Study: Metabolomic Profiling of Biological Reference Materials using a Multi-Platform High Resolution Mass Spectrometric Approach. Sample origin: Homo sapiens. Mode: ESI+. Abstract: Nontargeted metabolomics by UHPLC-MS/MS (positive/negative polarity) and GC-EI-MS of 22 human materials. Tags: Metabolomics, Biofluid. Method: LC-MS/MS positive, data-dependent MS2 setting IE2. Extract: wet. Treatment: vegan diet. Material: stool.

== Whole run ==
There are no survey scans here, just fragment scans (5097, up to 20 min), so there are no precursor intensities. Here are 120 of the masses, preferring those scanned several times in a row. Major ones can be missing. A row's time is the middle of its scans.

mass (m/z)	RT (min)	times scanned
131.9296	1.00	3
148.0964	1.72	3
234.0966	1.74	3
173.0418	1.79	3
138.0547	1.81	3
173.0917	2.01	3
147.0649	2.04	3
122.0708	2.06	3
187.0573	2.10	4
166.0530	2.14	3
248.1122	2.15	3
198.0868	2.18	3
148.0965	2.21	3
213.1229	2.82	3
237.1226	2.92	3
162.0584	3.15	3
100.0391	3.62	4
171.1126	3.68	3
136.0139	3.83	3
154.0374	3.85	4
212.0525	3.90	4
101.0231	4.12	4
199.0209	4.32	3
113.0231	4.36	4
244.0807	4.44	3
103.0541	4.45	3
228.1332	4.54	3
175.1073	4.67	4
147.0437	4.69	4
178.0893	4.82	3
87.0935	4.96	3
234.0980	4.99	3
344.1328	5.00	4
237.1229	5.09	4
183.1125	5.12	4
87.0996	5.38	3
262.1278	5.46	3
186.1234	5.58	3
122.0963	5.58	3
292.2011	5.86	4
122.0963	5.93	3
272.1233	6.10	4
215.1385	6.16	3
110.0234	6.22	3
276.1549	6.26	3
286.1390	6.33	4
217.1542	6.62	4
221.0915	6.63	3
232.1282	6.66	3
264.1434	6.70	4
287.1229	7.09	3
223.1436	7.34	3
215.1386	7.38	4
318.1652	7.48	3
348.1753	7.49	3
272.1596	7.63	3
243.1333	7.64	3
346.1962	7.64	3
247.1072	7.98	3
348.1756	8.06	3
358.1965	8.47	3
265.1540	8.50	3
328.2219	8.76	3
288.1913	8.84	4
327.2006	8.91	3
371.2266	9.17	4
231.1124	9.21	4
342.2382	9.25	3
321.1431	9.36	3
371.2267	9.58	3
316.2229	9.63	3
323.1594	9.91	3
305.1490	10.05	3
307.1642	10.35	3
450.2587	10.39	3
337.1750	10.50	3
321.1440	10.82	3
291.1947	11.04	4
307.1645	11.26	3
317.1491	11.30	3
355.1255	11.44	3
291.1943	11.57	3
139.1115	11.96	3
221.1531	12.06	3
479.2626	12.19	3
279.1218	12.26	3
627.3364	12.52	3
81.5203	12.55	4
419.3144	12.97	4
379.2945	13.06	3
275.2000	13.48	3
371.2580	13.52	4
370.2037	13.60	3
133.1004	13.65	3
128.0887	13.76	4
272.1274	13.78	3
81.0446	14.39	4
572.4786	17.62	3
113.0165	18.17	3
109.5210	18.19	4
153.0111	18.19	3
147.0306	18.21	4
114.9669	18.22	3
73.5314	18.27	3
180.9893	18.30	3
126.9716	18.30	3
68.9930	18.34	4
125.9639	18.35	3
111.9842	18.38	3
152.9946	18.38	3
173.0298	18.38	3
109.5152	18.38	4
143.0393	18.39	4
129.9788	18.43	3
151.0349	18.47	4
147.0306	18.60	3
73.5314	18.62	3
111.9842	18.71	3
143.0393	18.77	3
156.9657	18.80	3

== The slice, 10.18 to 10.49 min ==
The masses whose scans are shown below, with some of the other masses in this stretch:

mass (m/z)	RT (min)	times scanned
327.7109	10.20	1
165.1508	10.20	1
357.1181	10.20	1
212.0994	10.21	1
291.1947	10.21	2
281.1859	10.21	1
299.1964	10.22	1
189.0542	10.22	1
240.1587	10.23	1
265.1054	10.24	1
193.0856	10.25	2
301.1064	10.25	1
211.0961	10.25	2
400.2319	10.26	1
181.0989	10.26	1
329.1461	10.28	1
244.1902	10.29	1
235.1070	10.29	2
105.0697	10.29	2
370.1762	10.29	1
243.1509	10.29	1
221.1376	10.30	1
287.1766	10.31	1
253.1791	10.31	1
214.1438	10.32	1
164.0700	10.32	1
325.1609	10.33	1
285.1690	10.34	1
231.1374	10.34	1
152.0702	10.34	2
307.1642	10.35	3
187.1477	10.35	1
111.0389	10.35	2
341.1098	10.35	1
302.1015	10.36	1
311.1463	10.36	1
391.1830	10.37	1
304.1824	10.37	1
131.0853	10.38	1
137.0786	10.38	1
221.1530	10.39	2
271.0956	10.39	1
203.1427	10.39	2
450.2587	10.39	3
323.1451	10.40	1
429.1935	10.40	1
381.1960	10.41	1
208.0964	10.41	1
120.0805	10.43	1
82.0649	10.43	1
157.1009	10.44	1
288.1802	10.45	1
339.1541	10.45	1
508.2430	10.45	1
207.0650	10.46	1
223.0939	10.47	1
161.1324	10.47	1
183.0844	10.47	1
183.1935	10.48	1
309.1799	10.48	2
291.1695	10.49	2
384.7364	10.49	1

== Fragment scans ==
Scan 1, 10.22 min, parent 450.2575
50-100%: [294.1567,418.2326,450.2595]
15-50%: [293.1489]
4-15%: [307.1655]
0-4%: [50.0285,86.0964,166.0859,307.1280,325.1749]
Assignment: Best ion formula, uncertain: C23H36N3O6+.
Fragment ions: 293.1489 = C15H21N2O4+; 294.1567 = C15H22N2O4+•; 307.1655 = C16H23N2O4+; 418.2326 = C22H32N3O5+ (CH4O lost); 450.2595 = C23H36N3O6+ (precursor)

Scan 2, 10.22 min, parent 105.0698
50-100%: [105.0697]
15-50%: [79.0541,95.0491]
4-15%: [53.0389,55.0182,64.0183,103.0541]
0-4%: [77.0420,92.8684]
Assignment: The ion is C8H9+.

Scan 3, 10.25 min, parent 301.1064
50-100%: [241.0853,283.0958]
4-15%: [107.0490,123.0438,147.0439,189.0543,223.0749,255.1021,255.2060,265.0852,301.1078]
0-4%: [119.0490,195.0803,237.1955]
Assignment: The ion is C17H17O5+.
Fragment ions: 107.0490 = C7H7O+; 123.0438 = C7H7O2+; 147.0439 = C9H7O2+; 189.0543 = C11H9O3+; 223.0749 = C15H11O2+ (C2H6O3 lost); 241.0853 = C15H13O3+ (C2H4O2 lost); 255.1021 = C16H15O3+ (CH2O2 lost); 265.0852 = C17H13O3+ (2 H2O lost); 283.0958 = C17H15O4+ (H2O lost); 301.1078 = C17H17O5+ (precursor)
Candidates for C17H16O5 [M+H]+, with the chance of each: 6% O=C(O)C=Cc1ccc(O)c(O)c1CCc1ccc(O)cc1; 4% O=C1CC(c2ccc(O)c(O)c2)C(Cc2ccc(O)cc2)O1 (in silico); 90% none of these

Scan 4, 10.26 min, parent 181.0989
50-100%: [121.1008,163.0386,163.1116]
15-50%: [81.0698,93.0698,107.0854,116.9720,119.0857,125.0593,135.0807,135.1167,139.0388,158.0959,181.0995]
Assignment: Low-mass fragments fit 135.0807 C9H11O+, 119.0857 C9H11+, 107.0854 C8H11+, 93.0698 C7H9+, 81.0698 C6H9+. Formula: undetermined. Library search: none.

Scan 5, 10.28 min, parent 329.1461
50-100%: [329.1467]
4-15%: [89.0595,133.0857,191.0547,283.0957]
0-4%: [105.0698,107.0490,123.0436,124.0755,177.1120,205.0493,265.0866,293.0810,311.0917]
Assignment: Best ion formula, uncertain: C16H22N2NaO4+.
Fragment ions: 105.0698 = C8H9+; 107.0490 = C7H7O+; 123.0436 = C7H7O2+; 124.0755 = C7H10NO+; 191.0547 = C8H10NNaO3+•; 205.0493 = C11H9O4+; 329.1467 = C16H22N2NaO4+ (precursor)

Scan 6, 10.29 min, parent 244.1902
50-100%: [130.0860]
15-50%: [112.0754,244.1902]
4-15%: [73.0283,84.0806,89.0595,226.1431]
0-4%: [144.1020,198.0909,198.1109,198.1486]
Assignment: Ion C13H26NO3+, likely [M+H]+ of C13H25NO3; structure open.
Fragment ions: 73.0283 = C3H5O2+; 84.0806 = C5H10N+; 112.0754 = C6H10NO+; 130.0860 = C6H12NO2+; 244.1902 = C13H26NO3+ (precursor)

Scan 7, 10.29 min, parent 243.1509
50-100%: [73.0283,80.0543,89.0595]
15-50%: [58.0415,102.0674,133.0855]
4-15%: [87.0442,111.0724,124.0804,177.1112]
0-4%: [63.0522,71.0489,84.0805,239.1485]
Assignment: Formula: undetermined. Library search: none.

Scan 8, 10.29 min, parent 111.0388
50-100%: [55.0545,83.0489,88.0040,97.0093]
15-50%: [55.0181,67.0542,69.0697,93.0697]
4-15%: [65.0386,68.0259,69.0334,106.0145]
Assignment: Formula: undetermined. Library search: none.

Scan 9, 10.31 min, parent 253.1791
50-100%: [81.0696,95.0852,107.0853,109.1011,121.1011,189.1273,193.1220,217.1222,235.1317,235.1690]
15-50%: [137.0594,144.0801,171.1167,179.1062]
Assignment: Ion C15H25O3+, likely [M+H]+ of C15H24O3; structure open.
Fragment ions: 81.0696 = C6H9+; 95.0852 = C7H11+; 107.0853 = C8H11+; 109.1011 = C8H13+; 121.1011 = C9H13+; 137.0594 = C8H9O2+; 171.1167 = C13H15+; 179.1062 = C11H15O2+ (C4H10O lost); 189.1273 = C13H17O+; 193.1220 = C12H17O2+ (C3H8O lost); 235.1690 = C15H23O2+ (H2O lost)

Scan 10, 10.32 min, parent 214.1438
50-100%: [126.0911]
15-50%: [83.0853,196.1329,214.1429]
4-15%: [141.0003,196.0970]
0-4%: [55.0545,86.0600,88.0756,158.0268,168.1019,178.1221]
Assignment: The ion is C11H20NO3+.
Fragment ions: 83.0853 = C6H11+; 126.0911 = C7H12NO+ (C4H8O2 lost); 196.1329 = C11H18NO2+ (H2O lost); 214.1429 = C11H20NO3+ (precursor)

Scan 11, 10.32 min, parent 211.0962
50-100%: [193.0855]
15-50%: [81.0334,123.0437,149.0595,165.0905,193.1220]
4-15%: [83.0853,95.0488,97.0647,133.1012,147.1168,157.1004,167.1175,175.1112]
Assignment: Ion C11H15O4+, likely [M+H]+ of C11H14O4; structure open.
Fragment ions: 81.0334 = C5H5O+; 83.0853 = C6H11+; 95.0488 = C6H7O+; 97.0647 = C6H9O+; 123.0437 = C7H7O2+ (C4H8O2 lost); 133.1012 = C10H13+ (CH2O4 lost); 149.0595 = C9H9O2+ (C2H6O2 lost); 165.0905 = C10H13O2+ (CH2O2 lost); 193.0855 = C11H13O3+ (H2O lost)
Candidates for C11H14O4 [M+H]+, with the chance of each: 27% O=C(O)CCCCc1cc(O)cc(O)c1; 13% 5-34DiHydroxyPhenylValeric acid, O=C(O)CCCCc1ccc(O)c(O)c1; 60% none of these

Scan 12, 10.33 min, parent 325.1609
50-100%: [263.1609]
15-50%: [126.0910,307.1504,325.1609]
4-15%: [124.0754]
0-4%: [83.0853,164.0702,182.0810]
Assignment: Ion C15H26NaO6+, likely [M+Na]+ of C15H26O6; structure open.
Fragment ions: 263.1609 = C14H24NaO3+ (CH2O3 lost); 307.1504 = C15H24NaO5+ (H2O lost); 325.1609 = C15H26NaO6+ (precursor)

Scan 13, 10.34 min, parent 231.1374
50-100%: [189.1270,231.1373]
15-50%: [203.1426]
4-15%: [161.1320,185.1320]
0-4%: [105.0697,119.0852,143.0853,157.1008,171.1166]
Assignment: The ion is C15H19O2+.
Fragment ions: 161.1320 = C12H17+ (C3H2O2 lost); 171.1166 = C13H15+ (C2H4O2 lost); 185.1320 = C14H17+ (CH2O2 lost); 189.1270 = C13H17O+ (C2H2O lost); 203.1426 = C14H19O+ (CO lost); 231.1373 = C15H19O2+ (precursor)

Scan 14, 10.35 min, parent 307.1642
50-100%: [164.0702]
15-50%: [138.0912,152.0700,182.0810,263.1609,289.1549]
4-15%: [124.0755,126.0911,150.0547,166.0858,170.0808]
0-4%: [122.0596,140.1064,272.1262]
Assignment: The ion is C16H23N2O4+.
Fragment ions: 124.0755 = C7H10NO+; 126.0911 = C7H12NO+; 138.0912 = C8H12NO+; 150.0547 = C8H8NO2+; 152.0700 = C8H10NO2+; 164.0702 = C9H10NO2+; 166.0858 = C9H12NO2+; 170.0808 = C8H12NO3+; 182.0810 = C9H12NO3+; 289.1549 = C16H21N2O3+ (H2O lost)

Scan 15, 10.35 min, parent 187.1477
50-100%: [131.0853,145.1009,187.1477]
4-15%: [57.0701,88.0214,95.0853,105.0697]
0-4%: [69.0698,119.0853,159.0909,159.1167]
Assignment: The ion is C14H19+.
Fragment ions: 57.0701 = C4H9+; 69.0698 = C5H9+; 95.0853 = C7H11+ (C7H8 lost); 105.0697 = C8H9+ (C6H10 lost); 119.0853 = C9H11+ (C5H8 lost); 131.0853 = C10H11+ (C4H8 lost); 145.1009 = C11H13+ (C3H6 lost); 187.1477 = C14H19+ (precursor)

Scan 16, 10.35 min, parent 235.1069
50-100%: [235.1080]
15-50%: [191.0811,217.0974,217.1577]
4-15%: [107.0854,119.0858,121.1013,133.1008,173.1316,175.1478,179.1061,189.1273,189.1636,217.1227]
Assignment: [M+H]+ of C12H14N2O3; best candidate, uncertain: 4-(2-hydroxyethyl)-6,7-dimethyl-1H-quinoxaline-2,3-dione, Cc1cc2[nH]c(=O)c(=O)n(CCO)c2cc1C. This scan alone may not settle the call.
Fragment ions: 107.0854 = C8H11+; 119.0858 = C9H11+; 121.1013 = C9H13+; 133.1008 = C10H13+; 179.1061 = C11H15O2+ (CN2O lost); 191.0811 = C10H11N2O2+ (C2H4O lost); 217.0974 = C12H13N2O2+ (H2O lost); 235.1080 = C12H15N2O3+ (precursor)
Candidates for C12H14N2O3 [M+H]+, with the chance of each: 50% 4-(2-hydroxyethyl)-6,7-dimethyl-1H-quinoxaline-2,3-dione, Cc1cc2[nH]c(=O)c(=O)n(CCO)c2cc1C; 50% none of these

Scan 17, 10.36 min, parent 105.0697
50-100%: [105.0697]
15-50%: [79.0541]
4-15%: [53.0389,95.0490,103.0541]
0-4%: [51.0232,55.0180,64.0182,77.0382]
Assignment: The ion is C8H9+.

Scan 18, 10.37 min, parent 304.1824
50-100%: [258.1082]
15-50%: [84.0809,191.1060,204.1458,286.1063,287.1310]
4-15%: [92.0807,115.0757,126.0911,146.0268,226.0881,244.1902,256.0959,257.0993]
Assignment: Low-mass fragments fit 84.0809 C5H10N+. Formula: undetermined. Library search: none.

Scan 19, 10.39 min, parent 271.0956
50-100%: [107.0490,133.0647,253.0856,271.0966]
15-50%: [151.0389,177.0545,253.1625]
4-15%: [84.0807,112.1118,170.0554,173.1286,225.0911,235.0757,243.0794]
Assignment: Mass differences fit H2O to 253.0856, CH2O2 to 225.0911. Low-mass fragments fit 173.1286 C8H17N2O2+, 112.1118 C7H14N+, 107.0490 C7H7O+, 84.0807 C5H10N+. Formula: undetermined. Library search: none.

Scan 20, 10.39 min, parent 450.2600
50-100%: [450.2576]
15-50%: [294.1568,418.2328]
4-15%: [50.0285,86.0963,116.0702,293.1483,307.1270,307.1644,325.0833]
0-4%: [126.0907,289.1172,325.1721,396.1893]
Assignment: Best ion formula, uncertain: C23H36N3O6+. This scan alone may not settle the call.
Fragment ions: 86.0963 = C5H12N+; 116.0702 = C5H10NO2+; 126.0907 = C7H12NO+; 289.1172 = C15H17N2O4+; 293.1483 = C15H21N2O4+; 294.1568 = C15H22N2O4+•; 307.1644 = C16H23N2O4+; 418.2328 = C22H32N3O5+ (CH4O lost); 450.2576 = C23H36N3O6+ (precursor)

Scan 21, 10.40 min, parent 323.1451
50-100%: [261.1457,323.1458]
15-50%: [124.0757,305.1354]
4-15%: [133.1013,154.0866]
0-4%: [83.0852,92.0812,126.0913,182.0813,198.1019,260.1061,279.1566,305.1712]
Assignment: Ion C15H24NaO6+, likely [M+Na]+ of C15H24O6; structure open.
Fragment ions: 83.0852 = C6H11+; 133.1013 = C10H13+; 261.1457 = C14H22NaO3+ (CH2O3 lost); 305.1354 = C15H22NaO5+ (H2O lost); 323.1458 = C15H24NaO6+ (precursor)

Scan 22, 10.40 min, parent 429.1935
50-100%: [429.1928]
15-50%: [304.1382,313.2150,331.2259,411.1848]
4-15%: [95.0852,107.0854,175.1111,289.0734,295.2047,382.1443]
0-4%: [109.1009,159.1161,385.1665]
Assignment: Low-mass fragments fit 159.1161 C12H15+, 109.1009 C8H13+, 107.0854 C8H11+, 95.0852 C7H11+. Formula: undetermined. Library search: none.

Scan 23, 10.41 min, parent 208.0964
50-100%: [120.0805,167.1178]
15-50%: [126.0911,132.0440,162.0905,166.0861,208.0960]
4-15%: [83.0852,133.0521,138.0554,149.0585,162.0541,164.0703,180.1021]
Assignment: N-acetylphenylalanine, CC(=O)NC(Cc1ccccc1)C(=O)O; C11H13NO3, [M+H]+. No standard was run.
Fragment ions: 83.0852 = C6H11+; 120.0805 = C8H10N+ phenylalanine immonium; 126.0911 = C7H12NO+ (C4H2O2 lost); 132.0440 = C8H6NO+ (C3H8O2 lost); 133.0521 = C8H7NO+•; 138.0554 = C7H8NO2+ (C4H6O lost); 149.0585 = C9H9O2+ (piece *C(Cc1ccccc1)C(=O)O); 162.0541 = C9H8NO2+ (C2H6O lost); 162.0905 = C10H12NO+ (CH2O2 lost); 164.0703 = C9H10NO2+ (C2H4O lost); 166.0861 = C9H12NO2+ (C2H2O lost); 180.1021 = C10H14NO2+ (CO lost); 208.0960 = C11H14NO3+ (precursor)
Candidates for C11H13NO3 [M+H]+, with the chance of each: 91% N-acetylphenylalanine, CC(=O)NC(Cc1ccccc1)C(=O)O; 9% none of these

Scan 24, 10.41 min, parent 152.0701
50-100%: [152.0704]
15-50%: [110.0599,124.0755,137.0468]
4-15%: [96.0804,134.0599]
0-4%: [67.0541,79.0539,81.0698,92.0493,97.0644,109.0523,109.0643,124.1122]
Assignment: The ion is C8H10NO2+.
Fragment ions: 67.0541 = C5H7+ (C3H3NO2 lost); 79.0539 = C6H7+ (C2H3NO2 lost); 81.0698 = C6H9+ (C2HNO2 lost); 92.0493 = C6H6N+ (C2H4O2 lost); 96.0804 = C6H10N+ (C2O2 lost); 97.0644 = C6H9O+ (C2HNO lost); 109.0523 = C6H7NO+•; 109.0643 = C7H9O+ (HNCO lost); 110.0599 = C6H8NO+ (C2H2O lost); 124.0755 = C7H10NO+ (CO lost); 134.0599 = C8H8NO+ (H2O lost); 137.0468 = C7H7NO2+•; 152.0704 = C8H10NO2+ (precursor)

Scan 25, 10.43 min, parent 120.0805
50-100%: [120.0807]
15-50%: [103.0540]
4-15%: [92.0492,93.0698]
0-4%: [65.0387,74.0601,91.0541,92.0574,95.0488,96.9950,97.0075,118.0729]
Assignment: The ion is C8H10N+. May be an in-source fragment.
Fragment ions: 65.0387 = C5H5+ (C3H5N lost); 91.0541 = C7H7+ (CH3N lost); 92.0492 = C6H6N+ (C2H4 lost); 93.0698 = C7H9+ (HCN lost); 103.0540 = C8H7+ (NH3 lost); 120.0807 = C8H10N+ (precursor)

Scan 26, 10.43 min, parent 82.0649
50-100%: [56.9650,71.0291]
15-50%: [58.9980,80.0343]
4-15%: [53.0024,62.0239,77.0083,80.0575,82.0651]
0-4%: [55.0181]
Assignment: The ion is C5H8N+. Another ion of the same compound would help confirm this. Much of the strong signal is not assigned to this ion.

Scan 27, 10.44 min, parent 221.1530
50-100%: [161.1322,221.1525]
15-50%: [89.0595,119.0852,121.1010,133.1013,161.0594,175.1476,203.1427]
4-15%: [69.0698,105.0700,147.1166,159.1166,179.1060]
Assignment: Ion C14H21O2+, likely [M+H]+ of C14H20O2; structure open.
Fragment ions: 69.0698 = C5H9+; 105.0700 = C8H9+; 119.0852 = C9H11+; 121.1010 = C9H13+; 133.1013 = C10H13+ (C4H8O2 lost); 147.1166 = C11H15+ (C3H6O2 lost); 159.1166 = C12H15+ (C2H6O2 lost); 161.1322 = C12H17+ (C2H4O2 lost); 175.1476 = C13H19+ (CH2O2 lost); 179.1060 = C11H15O2+ (C3H6 lost); 203.1427 = C14H19O+ (H2O lost); 221.1525 = C14H21O2+ (precursor)

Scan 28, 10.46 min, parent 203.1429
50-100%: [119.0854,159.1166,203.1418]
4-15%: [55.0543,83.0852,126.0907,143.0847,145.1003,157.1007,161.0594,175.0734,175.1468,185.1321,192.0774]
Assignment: Appears at about the same time as scan 27, and together they fit one molecule, C14H20O2, as [M+H]+ there and [M+H-H2O]+ here. The ion is then C14H19O+.
Fragment ions: 55.0543 = C4H7+; 83.0852 = C6H11+; 119.0854 = C9H11+ (C5H8O lost); 143.0847 = C11H11+ (C3H8O lost); 145.1003 = C11H13+ (C3H6O lost); 157.1007 = C12H13+ (C2H6O lost); 159.1166 = C12H15+ (C2H4O lost); 185.1321 = C14H17+ (H2O lost); 203.1418 = C14H19O+ (precursor)

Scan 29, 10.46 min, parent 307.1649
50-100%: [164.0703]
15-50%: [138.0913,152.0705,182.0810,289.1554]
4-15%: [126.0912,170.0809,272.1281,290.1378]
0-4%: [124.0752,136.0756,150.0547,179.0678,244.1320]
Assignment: The ion is C16H23N2O4+.
Fragment ions: 126.0912 = C7H12NO+; 138.0913 = C8H12NO+; 152.0705 = C8H10NO2+; 164.0703 = C9H10NO2+; 170.0809 = C8H12NO3+; 182.0810 = C9H12NO3+; 272.1281 = C16H18NO3+ (H2O + NH3 lost); 290.1378 = C16H20NO4+ (NH3 lost)

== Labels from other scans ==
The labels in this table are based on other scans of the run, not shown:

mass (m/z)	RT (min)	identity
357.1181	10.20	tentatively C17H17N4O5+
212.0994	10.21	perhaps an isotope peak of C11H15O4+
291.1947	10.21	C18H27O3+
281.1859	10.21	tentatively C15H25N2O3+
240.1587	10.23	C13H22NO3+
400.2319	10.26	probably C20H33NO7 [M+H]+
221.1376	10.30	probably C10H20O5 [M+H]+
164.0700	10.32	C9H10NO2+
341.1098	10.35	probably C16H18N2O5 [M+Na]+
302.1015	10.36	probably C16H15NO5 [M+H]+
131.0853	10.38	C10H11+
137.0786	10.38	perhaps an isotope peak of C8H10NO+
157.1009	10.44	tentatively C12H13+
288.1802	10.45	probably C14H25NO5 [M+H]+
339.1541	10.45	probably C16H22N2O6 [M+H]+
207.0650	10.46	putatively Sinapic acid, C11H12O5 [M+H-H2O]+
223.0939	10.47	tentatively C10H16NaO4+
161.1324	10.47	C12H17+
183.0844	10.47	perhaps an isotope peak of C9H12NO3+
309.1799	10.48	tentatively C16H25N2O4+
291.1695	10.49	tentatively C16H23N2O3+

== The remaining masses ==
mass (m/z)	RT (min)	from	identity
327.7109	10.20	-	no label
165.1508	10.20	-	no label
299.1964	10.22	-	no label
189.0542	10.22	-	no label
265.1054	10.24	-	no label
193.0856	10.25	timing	probably [M+H-H2O]+ of the molecule that gives 211.0961 (C11H14O4)
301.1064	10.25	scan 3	C17H17O5+
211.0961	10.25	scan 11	probably C11H14O4 [M+H]+
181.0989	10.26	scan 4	no label
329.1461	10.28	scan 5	tentatively C16H22N2NaO4+
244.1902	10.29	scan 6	probably C13H25NO3 [M+H]+
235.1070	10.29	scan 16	tentatively 4-(2-hydroxyethyl)-6,7-dimethyl-1H-quinoxaline-2,3-dione, C12H14N2O3 [M+H]+
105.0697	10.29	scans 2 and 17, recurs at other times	probably C8H9+ (perhaps background, or a peak's tail)
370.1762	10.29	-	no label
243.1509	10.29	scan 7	no label
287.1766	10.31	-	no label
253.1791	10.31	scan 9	probably C15H24O3 [M+H]+
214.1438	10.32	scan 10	C11H20NO3+
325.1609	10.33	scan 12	probably C15H26O6 [M+Na]+
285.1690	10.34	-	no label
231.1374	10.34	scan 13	C15H19O2+
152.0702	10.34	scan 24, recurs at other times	C8H10NO2+ (perhaps background, or a peak's tail)
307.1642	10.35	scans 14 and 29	C16H23N2O4+
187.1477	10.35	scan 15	C14H19+
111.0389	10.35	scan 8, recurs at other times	no label (perhaps background, or a peak's tail)
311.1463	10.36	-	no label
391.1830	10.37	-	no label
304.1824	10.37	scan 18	no label
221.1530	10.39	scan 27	probably C14H20O2 [M+H]+
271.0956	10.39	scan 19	no label
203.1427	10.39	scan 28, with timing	probably [M+H-H2O]+ of the molecule that gives 221.1530 (C14H20O2)
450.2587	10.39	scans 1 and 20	tentatively C23H36N3O6+
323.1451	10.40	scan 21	probably C15H24O6 [M+Na]+
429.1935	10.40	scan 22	no label
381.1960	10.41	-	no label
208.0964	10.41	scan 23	N-acetylphenylalanine, C11H13NO3 [M+H]+
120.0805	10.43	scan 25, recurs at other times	C8H10N+ (perhaps background, or a peak's tail)
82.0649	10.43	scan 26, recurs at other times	probably C5H8N+ (the spectrum may be mixed) (perhaps background, or a peak's tail)
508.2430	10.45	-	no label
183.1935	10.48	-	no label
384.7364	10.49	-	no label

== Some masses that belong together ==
- At 10.25 min, 2 masses probably come from one molecule, C11H14O4: 211.0961 [M+H]+ and 193.0856 [M+H-H2O]+.
- At 10.39 min, 2 masses probably come from one molecule, C14H20O2: 221.1530 [M+H]+ and 203.1427 [M+H-H2O]+.